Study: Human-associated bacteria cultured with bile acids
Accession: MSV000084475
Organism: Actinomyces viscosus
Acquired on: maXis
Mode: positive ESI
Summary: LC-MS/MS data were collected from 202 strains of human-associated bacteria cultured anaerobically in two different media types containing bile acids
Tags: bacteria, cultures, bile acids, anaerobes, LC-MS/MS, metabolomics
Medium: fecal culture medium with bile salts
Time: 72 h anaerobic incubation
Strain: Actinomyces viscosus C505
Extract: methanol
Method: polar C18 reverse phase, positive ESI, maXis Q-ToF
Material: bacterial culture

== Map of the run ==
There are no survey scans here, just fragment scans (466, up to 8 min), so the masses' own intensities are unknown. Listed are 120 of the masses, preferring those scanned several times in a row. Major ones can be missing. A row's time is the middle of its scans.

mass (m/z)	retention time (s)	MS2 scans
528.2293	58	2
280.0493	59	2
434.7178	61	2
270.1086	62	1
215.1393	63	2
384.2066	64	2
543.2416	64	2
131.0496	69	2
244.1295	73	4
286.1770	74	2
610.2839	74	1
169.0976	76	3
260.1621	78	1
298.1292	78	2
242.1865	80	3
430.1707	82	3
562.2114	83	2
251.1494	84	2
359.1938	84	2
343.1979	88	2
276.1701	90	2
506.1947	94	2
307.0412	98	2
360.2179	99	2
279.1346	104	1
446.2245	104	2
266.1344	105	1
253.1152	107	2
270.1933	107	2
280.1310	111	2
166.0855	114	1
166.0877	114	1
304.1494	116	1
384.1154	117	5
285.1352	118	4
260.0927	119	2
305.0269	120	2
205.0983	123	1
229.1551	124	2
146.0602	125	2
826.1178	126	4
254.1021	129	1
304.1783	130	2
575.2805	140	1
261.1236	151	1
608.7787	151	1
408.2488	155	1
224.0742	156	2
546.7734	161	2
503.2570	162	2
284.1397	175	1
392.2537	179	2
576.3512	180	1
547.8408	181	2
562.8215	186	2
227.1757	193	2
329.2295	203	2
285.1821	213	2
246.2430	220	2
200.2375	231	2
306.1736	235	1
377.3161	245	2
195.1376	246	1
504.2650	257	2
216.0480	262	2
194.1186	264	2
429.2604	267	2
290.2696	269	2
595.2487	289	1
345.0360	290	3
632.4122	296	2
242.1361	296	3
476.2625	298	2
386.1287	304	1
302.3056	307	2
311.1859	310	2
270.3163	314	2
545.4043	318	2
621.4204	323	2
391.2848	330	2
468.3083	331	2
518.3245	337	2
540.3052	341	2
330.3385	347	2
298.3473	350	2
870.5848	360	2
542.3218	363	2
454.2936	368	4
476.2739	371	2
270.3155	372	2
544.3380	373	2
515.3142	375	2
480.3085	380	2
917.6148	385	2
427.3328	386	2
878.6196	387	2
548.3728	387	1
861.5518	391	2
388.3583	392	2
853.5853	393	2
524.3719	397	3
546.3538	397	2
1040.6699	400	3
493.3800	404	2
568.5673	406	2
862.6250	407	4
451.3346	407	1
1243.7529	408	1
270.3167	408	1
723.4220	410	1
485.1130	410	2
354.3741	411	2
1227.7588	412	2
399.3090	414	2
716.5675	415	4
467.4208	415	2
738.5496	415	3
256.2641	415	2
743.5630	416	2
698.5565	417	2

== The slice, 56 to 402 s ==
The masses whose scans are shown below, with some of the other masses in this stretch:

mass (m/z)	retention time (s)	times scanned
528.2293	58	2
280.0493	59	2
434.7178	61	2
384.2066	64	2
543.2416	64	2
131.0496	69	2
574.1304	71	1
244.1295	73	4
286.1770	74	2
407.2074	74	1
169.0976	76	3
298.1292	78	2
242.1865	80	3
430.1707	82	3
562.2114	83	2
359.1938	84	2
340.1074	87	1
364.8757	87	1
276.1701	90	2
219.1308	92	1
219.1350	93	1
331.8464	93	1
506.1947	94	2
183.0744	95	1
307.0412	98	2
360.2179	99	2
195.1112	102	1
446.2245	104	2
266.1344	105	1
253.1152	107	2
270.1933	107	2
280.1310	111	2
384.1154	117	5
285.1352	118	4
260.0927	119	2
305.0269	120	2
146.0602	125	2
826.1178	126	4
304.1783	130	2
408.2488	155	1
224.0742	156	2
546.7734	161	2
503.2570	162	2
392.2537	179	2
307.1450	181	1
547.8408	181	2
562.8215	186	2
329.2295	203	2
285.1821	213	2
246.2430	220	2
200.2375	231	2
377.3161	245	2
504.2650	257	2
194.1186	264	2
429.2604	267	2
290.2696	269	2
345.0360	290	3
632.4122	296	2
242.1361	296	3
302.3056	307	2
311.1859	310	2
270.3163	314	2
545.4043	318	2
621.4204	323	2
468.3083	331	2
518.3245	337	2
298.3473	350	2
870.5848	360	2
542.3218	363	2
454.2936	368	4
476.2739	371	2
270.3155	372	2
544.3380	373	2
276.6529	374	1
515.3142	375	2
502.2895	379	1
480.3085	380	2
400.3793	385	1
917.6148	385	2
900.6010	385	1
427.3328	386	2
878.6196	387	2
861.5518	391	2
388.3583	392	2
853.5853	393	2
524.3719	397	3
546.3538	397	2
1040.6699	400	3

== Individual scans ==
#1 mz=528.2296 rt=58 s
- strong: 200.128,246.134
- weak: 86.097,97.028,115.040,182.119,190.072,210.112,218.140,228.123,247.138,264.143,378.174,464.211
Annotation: Composition C21H38NO14+; not identified further.
Assigned peaks: m/z 86.097 C5H12N+; m/z 97.028 C5H5O2+; m/z 115.040 C5H7O3+; m/z 182.119 C10H16NO2+; m/z 190.072 C7H12NO5+; m/z 200.128 C10H18NO3+; m/z 210.112 C11H16NO3+; m/z 218.140 C10H20NO4+; m/z 228.123 C11H18NO4+; m/z 246.134 C11H20NO5+

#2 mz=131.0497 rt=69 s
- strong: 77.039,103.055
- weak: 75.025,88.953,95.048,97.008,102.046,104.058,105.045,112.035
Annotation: Composition C9H7O+; not identified further.
Assigned peaks: m/z 77.039 C6H5+; m/z 103.055 C8H7+

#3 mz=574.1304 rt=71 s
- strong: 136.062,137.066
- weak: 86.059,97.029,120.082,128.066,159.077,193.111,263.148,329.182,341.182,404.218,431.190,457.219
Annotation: Ion formula probably C19H25N7O12P+.
Assigned peaks: m/z 97.029 C5H5O2+; m/z 136.062 C5H6N5+; m/z 159.077 C6H11N2O3+; m/z 263.148 C8H19N6O4+
Chance of each structure for C19H24N7O12P [M+H]+: Nc1ncnc2c1ncn2C1OC(CO)C(OP(=O)(O)OCC2OC(n3ccc(=O)[nH]c3=O)C(O)C2O)C1O, p=0.21; Uridylyladenosine, Nc1ncnc2c1ncn2C1OC(COP(=O)(O)OC2C(CO)OC(n3ccc(=O)[nH]c3=O)C2O)C(O)C1O, p=0.12; Nc1ncnc2c1ncn2C1OC(COP(=O)(O)OC2C(O)C(CO)OC2n2ccc(O)nc2=O)C(O)C1O, p=0.06; Nc1ncnc2c1ncn2C1OC(CC(OP(=O)(O)O)C2OC(n3ccc(=O)[nH]c3=O)C(O)C2O)C(O)C1O, p=0.04; Nc1ncnc2c1ncn2C1OC(COCC2OC(n3ccc(=O)[nH]c3=O)C(O)C2O)C(O)C1OP(=O)(O)O, p=0.03; none of these, p=0.54

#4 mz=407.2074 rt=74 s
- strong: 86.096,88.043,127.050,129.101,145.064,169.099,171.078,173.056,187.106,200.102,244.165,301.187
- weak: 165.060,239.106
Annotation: Low-mass fragments fit 173.056 C6H9N2O4+, 127.050 C5H7N2O2+, 86.096 C5H12N+. Possible markers: 86.096 (leucine or isoleucine immonium).

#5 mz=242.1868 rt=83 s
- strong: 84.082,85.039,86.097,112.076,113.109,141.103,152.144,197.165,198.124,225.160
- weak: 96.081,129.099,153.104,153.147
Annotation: Composition C12H24N3O2+; not identified further.
Assigned peaks: m/z 84.082 C5H10N+; m/z 85.039 C3H5N2O+; m/z 86.097 C5H12N+; m/z 96.081 C6H10N+; m/z 112.076 C6H10NO+; m/z 141.103 C7H13N2O+; m/z 152.144 C10H18N+; m/z 153.104 C8H13N2O+; m/z 197.165 C11H21N2O+; m/z 198.124 C9H16N3O2+; m/z 225.160 C12H21N2O2+
Chance of each structure for C12H23N3O2 [M+H]+: 3-(4-aminobutyl)-6-(2-methylpropyl)piperazine-2,5-dione, CC(C)CC1NC(=O)C(CCCCN)NC1=O, p=0.34; 3-(4-aminobutyl)-6-[(2S)-butan-2-yl]piperazine-2,5-dione, CCC(C)C1NC(=O)C(CCCCN)NC1=O (in silico), p=0.12; none of these, p=0.54

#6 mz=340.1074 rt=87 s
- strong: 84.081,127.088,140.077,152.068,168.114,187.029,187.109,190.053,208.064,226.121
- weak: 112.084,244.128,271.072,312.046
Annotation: Ranked ion formulas (unconfirmed): C13H18N5O4S+, score 0.26. Low-mass fragments fit 127.088 C6H11N2O+, 84.081 C5H10N+. Possible markers: 84.081 (lysine or pipecolate immonium).

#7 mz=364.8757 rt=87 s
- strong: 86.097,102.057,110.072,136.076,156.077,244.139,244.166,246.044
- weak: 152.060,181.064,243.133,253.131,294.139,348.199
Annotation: Low-mass fragments fit 156.077 C6H10N3O2+, 86.097 C5H12N+. Possible markers: 86.097 (leucine or isoleucine immonium).

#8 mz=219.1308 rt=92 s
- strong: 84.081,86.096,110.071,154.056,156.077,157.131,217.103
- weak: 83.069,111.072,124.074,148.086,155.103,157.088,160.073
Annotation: Low-mass fragments fit 110.071 C5H8N3+. Possible markers: 110.071 (histidine immonium).

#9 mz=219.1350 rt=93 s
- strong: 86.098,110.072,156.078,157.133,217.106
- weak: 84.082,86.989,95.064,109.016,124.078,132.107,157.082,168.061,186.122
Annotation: Ion formula probably C9H19N2O4+. The call may need more than this one scan.
Assigned peaks: m/z 84.082 C5H10N+; m/z 86.098 C5H12N+; m/z 109.016 C5H3NO2+•; m/z 157.133 C8H17N2O+

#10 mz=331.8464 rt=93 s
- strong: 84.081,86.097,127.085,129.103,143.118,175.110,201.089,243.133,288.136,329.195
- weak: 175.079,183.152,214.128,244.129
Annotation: Low-mass fragments fit 129.103 C6H13N2O+, 86.097 C5H12N+, 84.081 C5H10N+. Possible markers: 86.097 (leucine or isoleucine immonium), 84.081 (lysine or pipecolate immonium).

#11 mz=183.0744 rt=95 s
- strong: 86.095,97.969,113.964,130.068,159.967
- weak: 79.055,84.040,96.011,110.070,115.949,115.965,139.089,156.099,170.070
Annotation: No confident match or formula.

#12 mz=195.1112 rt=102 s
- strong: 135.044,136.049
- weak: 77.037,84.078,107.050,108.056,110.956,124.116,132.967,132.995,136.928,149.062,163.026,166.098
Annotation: Low-mass fragments fit 166.098 C8H12N3O+.

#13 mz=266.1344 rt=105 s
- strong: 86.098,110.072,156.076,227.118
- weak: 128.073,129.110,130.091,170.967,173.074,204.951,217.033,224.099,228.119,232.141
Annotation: Unassigned.

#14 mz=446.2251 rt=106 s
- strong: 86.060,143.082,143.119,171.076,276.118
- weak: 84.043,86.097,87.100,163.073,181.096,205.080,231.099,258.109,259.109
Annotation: Ion C18H32N5O8+, likely [M+H]+ of C18H31N5O8; structure open.
Assigned peaks: m/z 86.060 C4H8NO+; m/z 86.097 C5H12N+; m/z 143.082 C6H11N2O2+; m/z 143.119 C7H15N2O+; m/z 163.073 C5H11N2O4+; m/z 171.076 C7H11N2O3+; m/z 231.099 C9H15N2O5+; m/z 258.109 C10H16N3O5+; m/z 276.118 C10H18N3O6+
Chance of each structure for C18H31N5O8 [M+H]+: CC(C)CC(NC(=O)CN)C(=O)N1CC(O)CC1C(=O)NCC(=O)NC(CO)C(=O)O (in silico), p=0.07; CCC(C)C(NC(=O)CN)C(=O)N1CC(O)CC1C(=O)NCC(=O)NC(CO)C(=O)O (in silico), p=0.04; none of these, p=0.89

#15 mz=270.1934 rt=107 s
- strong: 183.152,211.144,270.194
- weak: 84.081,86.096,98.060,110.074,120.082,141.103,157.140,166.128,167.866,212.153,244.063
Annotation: Ion C12H24N5O2+, likely [M+H]+ of C12H23N5O2; structure open. Class: Carboxylic acids and derivatives.
Assigned peaks: m/z 84.081 C5H10N+; m/z 86.096 C5H12N+; m/z 98.060 C5H8NO+; m/z 141.103 C7H13N2O+; m/z 211.144 C11H19N2O2+; m/z 270.194 precursor
Chance of each structure for C12H23N5O2 [M+H]+: cyclo(L-Leu-Arg), CC(C)CC1NC(=O)C(CCCNC(=N)N)NC1=O, p=0.49; CCC(C)C1NC(=O)C(CCCNC(=N)N)NC1=O (in silico), p=0.08; none of these, p=0.43

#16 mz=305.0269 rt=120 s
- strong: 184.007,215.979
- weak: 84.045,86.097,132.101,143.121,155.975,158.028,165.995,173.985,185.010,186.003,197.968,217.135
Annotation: Ion C10H13N2O5S2+, likely [M+H]+ of C10H12N2O5S2; structure open. Class: Carboxylic acids and derivatives.
Assigned peaks: m/z 84.045 C4H6NO+; m/z 158.028 C6H8NO2S+; m/z 173.985 C5H4NO4S+; m/z 184.007 C7H6NO3S+; m/z 197.968 C7H4NO2S2+; m/z 215.979 C7H6NO3S2+
Chance of each structure for C10H12N2O5S2 [M+H]+: NC(CSCCC(=O)c1nc(C(=O)O)cs1)C(=O)O (in silico), p=0.22; none of these, p=0.78

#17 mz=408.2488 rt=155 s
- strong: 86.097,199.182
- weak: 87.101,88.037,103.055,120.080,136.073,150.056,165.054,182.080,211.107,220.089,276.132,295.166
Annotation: Tentatively Leu-Leu-Tyr, CC(C)CC(N)C(=O)NC(CC(C)C)C(=O)NC(Cc1ccc(O)cc1)C(=O)O or a related isomer (C21H33N3O5, [M+H]+).
Assigned peaks: m/z 86.097 C5H12N+; m/z 103.055 C8H7+; m/z 150.056 C8H8NO2+; m/z 199.182 C11H23N2O+; m/z 211.107 C10H15N2O3+; m/z 295.166 C15H23N2O4+
Chance of each structure for C21H33N3O5 [M+H]+: Leu-Leu-Tyr, CC(C)CC(N)C(=O)NC(CC(C)C)C(=O)NC(Cc1ccc(O)cc1)C(=O)O, p=0.14; Ile-Ile-Tyr, CCC(C)C(N)C(=O)NC(C(=O)NC(Cc1ccc(O)cc1)C(=O)O)C(C)CC, p=0.10; Ile-Leu-Tyr, CCC(C)C(N)C(=O)NC(CC(C)C)C(=O)NC(Cc1ccc(O)cc1)C(=O)O, p=0.10; Leu-Ile-Tyr, CCC(C)C(NC(=O)C(N)CC(C)C)C(=O)NC(Cc1ccc(O)cc1)C(=O)O, p=0.09; none of these, p=0.57

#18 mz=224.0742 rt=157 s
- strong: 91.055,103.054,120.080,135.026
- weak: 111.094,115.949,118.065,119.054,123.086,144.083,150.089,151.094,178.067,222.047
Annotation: Ion C11H14NO2S+, likely [M+H]+ of C11H13NO2S; structure open. Class: Carboxylic acids and derivatives.
Assigned peaks: m/z 91.055 C7H7+; m/z 103.054 C8H7+; m/z 118.065 C8H8N+; m/z 119.054 C5H11OS+; m/z 120.080 C8H10N+; m/z 135.026 C8H7S+
Chance of each structure for C11H13NO2S [M+H]+: 2-benzyl-1,3-thiazolidine-4-carboxylic acid, O=C(O)C1CSC(Cc2ccccc2)N1, p=0.48; O=C(O)C(CS)N=CCc1ccccc1 (in silico), p=0.04; none of these, p=0.48

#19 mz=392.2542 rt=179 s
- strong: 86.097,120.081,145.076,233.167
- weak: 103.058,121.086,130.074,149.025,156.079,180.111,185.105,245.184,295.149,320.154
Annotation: Composition C21H34N3O4+; not identified further.
Assigned peaks: m/z 86.097 C5H12N+; m/z 120.081 C8H10N+; m/z 145.076 C9H9N2+
Chance of each structure for C21H33N3O4 [M+H]+: Phe-Leu-Ile, CCC(C)C(NC(=O)C(CC(C)C)NC(=O)C(N)Cc1ccccc1)C(=O)O, p=0.14; Phe-Ile-Ile, CCC(C)C(NC(=O)C(NC(=O)C(N)Cc1ccccc1)C(C)CC)C(=O)O, p=0.13; Phe-Leu-Leu, CC(C)CC(NC(=O)C(CC(C)C)NC(=O)C(N)Cc1ccccc1)C(=O)O, p=0.11; Phe-Ile-Leu, CCC(C)C(NC(=O)C(N)Cc1ccccc1)C(=O)NC(CC(C)C)C(=O)O, p=0.11; Leu-Phe-Leu, CC(C)CC(N)C(=O)NC(Cc1ccccc1)C(=O)NC(CC(C)C)C(=O)O, p=0.06; none of these, p=0.45

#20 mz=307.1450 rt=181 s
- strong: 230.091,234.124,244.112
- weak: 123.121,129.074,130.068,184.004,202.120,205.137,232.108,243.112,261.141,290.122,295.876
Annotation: Ion formula probably C19H19N2O2+. Some main peaks are unassigned, so the spectrum may be mixed.

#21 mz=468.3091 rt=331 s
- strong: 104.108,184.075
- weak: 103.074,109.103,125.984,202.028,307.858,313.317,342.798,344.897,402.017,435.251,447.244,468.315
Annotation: Level 3: LPC 14:0 | C22H46NO7P | [M+H]+.
Assigned peaks: m/z 104.108 C5H14NO+; m/z 184.075 C5H15NO4P+; m/z 468.315 precursor

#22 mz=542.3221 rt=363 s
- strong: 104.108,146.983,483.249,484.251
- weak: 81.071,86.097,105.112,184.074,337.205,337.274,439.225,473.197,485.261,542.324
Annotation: Ion C26H50NNaO7P+, likely [M+Na]+ of C26H50NO7P; structure open. Class: Glycerophospholipids.
Assigned peaks: m/z 86.097 C5H12N+; m/z 104.108 C5H14NO+; m/z 146.983 C2H5NaO4P+; m/z 337.274 C21H37O3+; m/z 483.249 C23H41NaO7P+; m/z 542.324 precursor

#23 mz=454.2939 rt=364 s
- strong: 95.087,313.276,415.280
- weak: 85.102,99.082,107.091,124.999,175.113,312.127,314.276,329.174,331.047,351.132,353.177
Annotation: lysophosphatidylethanolamine; LPE 16:0; C21H44NO7P; [M+H]+. Branching and the place of the chain on the backbone are not determined.
Assigned peaks: m/z 85.102 C6H13+; m/z 95.087 C7H11+; m/z 99.082 C6H11O+; m/z 329.174 C13H30O7P+

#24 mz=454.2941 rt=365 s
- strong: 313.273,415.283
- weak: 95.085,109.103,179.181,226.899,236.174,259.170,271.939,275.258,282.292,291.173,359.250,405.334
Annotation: Fragments are those of a lysophosphatidylethanolamine. Mass fits LPE 16:0, C21H44NO7P, as [M+H]+. The spectrum gives chain length, not branching or attachment site.
Assigned peaks: m/z 95.085 C7H11+; m/z 275.258 C16H35O3+; m/z 291.173 C14H28O4P+; m/z 313.273 C19H37O3+; m/z 415.283 C19H44O7P+

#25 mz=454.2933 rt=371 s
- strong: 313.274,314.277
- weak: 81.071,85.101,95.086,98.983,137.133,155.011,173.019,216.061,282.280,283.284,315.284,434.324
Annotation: Lipid: LPE 16:0 (C21H44NO7P, [M+H]+). The spectrum gives chain length, not branching or attachment site.
Assigned peaks: m/z 155.011 C3H8O5P+; m/z 282.280 C18H36NO+; m/z 313.274 C19H37O3+

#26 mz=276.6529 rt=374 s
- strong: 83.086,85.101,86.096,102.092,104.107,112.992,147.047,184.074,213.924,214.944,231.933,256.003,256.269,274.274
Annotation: Unassigned.

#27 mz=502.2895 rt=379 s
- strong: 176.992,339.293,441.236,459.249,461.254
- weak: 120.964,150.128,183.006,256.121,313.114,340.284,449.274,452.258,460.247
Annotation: Probably LPE 18:1, C23H46NO7P, as [M+Na]+.
Assigned peaks: m/z 150.128 C10H16N+; m/z 176.992 C3H7NaO5P+; m/z 459.249 C21H41NaO7P+; m/z 460.247 C20H40NNaO7P+

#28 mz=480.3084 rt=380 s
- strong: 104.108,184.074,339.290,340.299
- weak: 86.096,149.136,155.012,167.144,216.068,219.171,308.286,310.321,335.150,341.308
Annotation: Elutes with scan 27, and together they fit one molecule, C23H46NO7P, as [M+Na]+ there and [M+H]+ here. That would make the ion C23H47NO7P+.
Assigned peaks: m/z 104.108 C5H14NO+; m/z 167.144 C11H19O+; m/z 184.074 C5H15NO4P+; m/z 339.290 C21H39O3+; m/z 341.308 C21H41O3+

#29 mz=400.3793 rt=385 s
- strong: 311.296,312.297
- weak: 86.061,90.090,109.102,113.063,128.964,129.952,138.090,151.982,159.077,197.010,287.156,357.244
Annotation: Ion formula probably C24H50NO3+.

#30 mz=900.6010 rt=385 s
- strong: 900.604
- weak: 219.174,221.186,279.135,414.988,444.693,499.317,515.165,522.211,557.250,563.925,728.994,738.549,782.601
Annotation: Composition C46H87NNaO14+; not identified further. This ion alone may not settle the call.

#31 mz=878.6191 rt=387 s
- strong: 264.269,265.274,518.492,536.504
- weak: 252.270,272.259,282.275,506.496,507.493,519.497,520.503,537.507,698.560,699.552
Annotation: A weak lead: Hex2Cer 34:1;O3, C46H87NO14, [M+H]+.
Assigned peaks: m/z 252.270 C17H34N+; m/z 264.269 C18H34N+; m/z 272.259 C16H34NO2+; m/z 506.496 C33H64NO2+; m/z 518.492 C34H64NO2+; m/z 536.504 C34H66NO3+; m/z 698.560 C40H76NO8+

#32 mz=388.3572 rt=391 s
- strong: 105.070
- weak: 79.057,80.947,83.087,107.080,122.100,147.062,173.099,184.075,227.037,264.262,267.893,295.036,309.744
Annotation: Composition C26H46NO+; not identified further.
Assigned peaks: m/z 105.070 C8H9+

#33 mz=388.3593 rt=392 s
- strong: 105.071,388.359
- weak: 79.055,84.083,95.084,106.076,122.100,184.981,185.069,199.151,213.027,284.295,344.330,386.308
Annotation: Ion formula probably C26H46NO+.
Assigned peaks: m/z 79.055 C6H7+; m/z 105.071 C8H9+; m/z 284.295 C18H38NO+; m/z 388.359 precursor

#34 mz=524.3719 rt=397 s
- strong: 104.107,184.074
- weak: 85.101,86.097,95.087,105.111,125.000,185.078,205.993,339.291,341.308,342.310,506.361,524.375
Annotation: Lipid: LPC 18:0 (C26H54NO7P, [M+H]+).
Assigned peaks: m/z 86.097 C5H12N+; m/z 104.107 C5H14NO+; m/z 125.000 C2H6O4P+; m/z 184.074 C5H15NO4P+; m/z 524.375 precursor

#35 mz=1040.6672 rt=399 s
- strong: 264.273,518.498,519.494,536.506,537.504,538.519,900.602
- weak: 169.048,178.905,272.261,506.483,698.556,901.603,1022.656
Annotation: Ion formula probably C52H98NO19+. This scan alone may not settle the call. Some main peaks are unassigned, so the spectrum may be mixed.

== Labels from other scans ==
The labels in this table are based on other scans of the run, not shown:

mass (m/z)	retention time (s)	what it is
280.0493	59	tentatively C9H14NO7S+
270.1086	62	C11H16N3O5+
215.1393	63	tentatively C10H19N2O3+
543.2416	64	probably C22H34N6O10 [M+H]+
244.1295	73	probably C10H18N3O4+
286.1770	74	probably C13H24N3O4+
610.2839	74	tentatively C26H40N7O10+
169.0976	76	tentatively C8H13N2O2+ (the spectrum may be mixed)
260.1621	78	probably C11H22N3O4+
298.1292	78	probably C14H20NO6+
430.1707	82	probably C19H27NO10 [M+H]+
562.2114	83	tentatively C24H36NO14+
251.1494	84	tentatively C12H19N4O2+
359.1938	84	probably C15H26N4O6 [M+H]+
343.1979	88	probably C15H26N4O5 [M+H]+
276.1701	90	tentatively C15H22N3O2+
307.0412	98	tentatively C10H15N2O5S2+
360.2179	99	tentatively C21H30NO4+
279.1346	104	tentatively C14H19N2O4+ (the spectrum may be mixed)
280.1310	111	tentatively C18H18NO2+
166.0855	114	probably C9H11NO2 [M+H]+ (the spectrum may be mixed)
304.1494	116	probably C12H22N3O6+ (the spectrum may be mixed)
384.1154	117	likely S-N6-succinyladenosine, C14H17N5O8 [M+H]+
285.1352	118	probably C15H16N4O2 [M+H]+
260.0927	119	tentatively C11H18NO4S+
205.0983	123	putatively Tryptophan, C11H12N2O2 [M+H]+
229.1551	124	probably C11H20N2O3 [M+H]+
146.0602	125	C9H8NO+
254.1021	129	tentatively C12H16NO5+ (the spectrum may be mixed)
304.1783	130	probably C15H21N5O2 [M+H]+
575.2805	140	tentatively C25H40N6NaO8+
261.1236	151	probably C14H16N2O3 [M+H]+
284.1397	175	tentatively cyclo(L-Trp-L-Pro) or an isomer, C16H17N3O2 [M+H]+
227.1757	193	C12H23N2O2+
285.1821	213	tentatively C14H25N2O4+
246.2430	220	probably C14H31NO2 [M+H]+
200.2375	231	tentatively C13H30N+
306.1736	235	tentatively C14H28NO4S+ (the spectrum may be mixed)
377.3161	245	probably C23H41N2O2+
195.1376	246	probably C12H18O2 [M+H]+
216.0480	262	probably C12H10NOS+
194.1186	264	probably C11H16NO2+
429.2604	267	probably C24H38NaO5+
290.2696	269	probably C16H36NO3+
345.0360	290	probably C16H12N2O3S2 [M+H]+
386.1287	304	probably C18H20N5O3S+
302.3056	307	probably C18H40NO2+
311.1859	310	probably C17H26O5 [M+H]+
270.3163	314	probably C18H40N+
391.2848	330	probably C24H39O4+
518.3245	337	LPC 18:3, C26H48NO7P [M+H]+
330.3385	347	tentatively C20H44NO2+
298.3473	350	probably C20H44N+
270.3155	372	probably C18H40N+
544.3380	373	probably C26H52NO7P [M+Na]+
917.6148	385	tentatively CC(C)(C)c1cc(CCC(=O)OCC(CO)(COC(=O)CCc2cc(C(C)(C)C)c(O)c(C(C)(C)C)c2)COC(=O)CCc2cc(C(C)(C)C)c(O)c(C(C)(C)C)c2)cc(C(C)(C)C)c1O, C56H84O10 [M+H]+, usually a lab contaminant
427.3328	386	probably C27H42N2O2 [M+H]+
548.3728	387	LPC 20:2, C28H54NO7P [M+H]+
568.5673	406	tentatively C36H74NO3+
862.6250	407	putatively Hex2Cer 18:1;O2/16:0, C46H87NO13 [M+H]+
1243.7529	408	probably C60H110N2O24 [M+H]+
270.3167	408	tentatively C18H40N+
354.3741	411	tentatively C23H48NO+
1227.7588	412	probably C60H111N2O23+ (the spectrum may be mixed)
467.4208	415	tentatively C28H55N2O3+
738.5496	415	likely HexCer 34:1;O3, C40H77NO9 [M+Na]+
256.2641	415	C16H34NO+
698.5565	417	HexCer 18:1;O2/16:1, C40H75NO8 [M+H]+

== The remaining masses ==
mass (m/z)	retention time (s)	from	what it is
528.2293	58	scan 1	C21H38NO14+
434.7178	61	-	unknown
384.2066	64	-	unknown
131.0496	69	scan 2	C9H7O+
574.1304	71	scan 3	tentatively C19H25N7O12P+
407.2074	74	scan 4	unknown
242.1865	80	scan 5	C12H24N3O2+
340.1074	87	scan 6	unknown
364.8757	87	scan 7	unknown
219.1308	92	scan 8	unknown
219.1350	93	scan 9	tentatively C9H19N2O4+
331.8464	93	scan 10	unknown
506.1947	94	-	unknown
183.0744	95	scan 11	unknown
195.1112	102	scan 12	unknown
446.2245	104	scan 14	probably C18H31N5O8 [M+H]+
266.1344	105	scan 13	unknown
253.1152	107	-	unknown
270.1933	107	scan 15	probably C12H23N5O2 [M+H]+
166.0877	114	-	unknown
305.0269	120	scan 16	probably C10H12N2O5S2 [M+H]+
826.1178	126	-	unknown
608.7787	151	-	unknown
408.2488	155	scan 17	tentatively Leu-Leu-Tyr or an isomer, C21H33N3O5 [M+H]+
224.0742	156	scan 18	probably C11H13NO2S [M+H]+
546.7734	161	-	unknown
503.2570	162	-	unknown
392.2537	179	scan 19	C21H34N3O4+
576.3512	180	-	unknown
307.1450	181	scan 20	tentatively C19H19N2O2+ (the spectrum may be mixed)
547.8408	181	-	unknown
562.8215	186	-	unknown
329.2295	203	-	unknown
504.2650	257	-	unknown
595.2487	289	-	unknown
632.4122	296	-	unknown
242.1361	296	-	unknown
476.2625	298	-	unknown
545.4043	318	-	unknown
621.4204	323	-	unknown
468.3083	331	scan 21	LPC 14:0, C22H46NO7P [M+H]+
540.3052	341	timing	probably [M+Na]+ of the molecule that gives 518.3245 (LPC 18:3)
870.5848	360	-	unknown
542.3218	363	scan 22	probably C26H50NO7P [M+Na]+
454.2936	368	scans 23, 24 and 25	LPE 16:0, C21H44NO7P [M+H]+
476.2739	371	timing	probably [M+Na]+ of the molecule that gives 454.2936 (LPE 16:0)
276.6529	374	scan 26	unknown
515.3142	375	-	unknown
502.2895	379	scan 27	likely LPE 18:1, C23H46NO7P [M+Na]+
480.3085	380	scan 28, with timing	probably [M+H]+ of the molecule that gives 502.2895 (likely LPE 18:1)
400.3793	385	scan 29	tentatively C24H50NO3+
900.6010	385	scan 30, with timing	probably [M+Na]+ of the molecule that gives 878.6196 (tentatively Hex2Cer 34:1;O3)
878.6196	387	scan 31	tentatively Hex2Cer 34:1;O3, C46H87NO14 [M+H]+
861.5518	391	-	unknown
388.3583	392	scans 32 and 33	C26H46NO+
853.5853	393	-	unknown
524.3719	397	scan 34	LPC 18:0, C26H54NO7P [M+H]+
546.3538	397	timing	probably [M+Na]+ of the molecule that gives 524.3719 (LPC 18:0)
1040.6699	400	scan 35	tentatively C52H98NO19+ (the spectrum may be mixed)
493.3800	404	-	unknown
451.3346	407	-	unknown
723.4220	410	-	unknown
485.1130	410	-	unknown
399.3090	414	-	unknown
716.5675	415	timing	probably [M+H]+ of the molecule that gives 738.5496 (likely HexCer 34:1;O3)
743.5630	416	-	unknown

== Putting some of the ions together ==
- At 337 s, 2 masses probably come from one molecule, LPC 18:3 (C26H48NO7P): 518.3245 [M+H]+ and 540.3052 [M+Na]+.
- At 368 s, 2 masses probably come from one molecule, LPE 16:0 (C21H44NO7P): 454.2936 [M+H]+ and 476.2739 [M+Na]+.
- At 379 s, 2 masses probably come from one molecule, likely LPE 18:1 (C23H46NO7P): 502.2895 [M+Na]+ and 480.3085 [M+H]+.
- At 387 s, 2 masses probably come from one molecule, tentatively Hex2Cer 34:1;O3 (C46H87NO14): 878.6196 [M+H]+ and 900.6010 [M+Na]+.
- At 397 s, 2 masses probably come from one molecule, LPC 18:0 (C26H54NO7P): 524.3719 [M+H]+ and 546.3538 [M+Na]+.
- At 415 s, 2 masses probably come from one molecule, likely HexCer 34:1;O3 (C40H77NO9): 738.5496 [M+Na]+ and 716.5675 [M+H]+.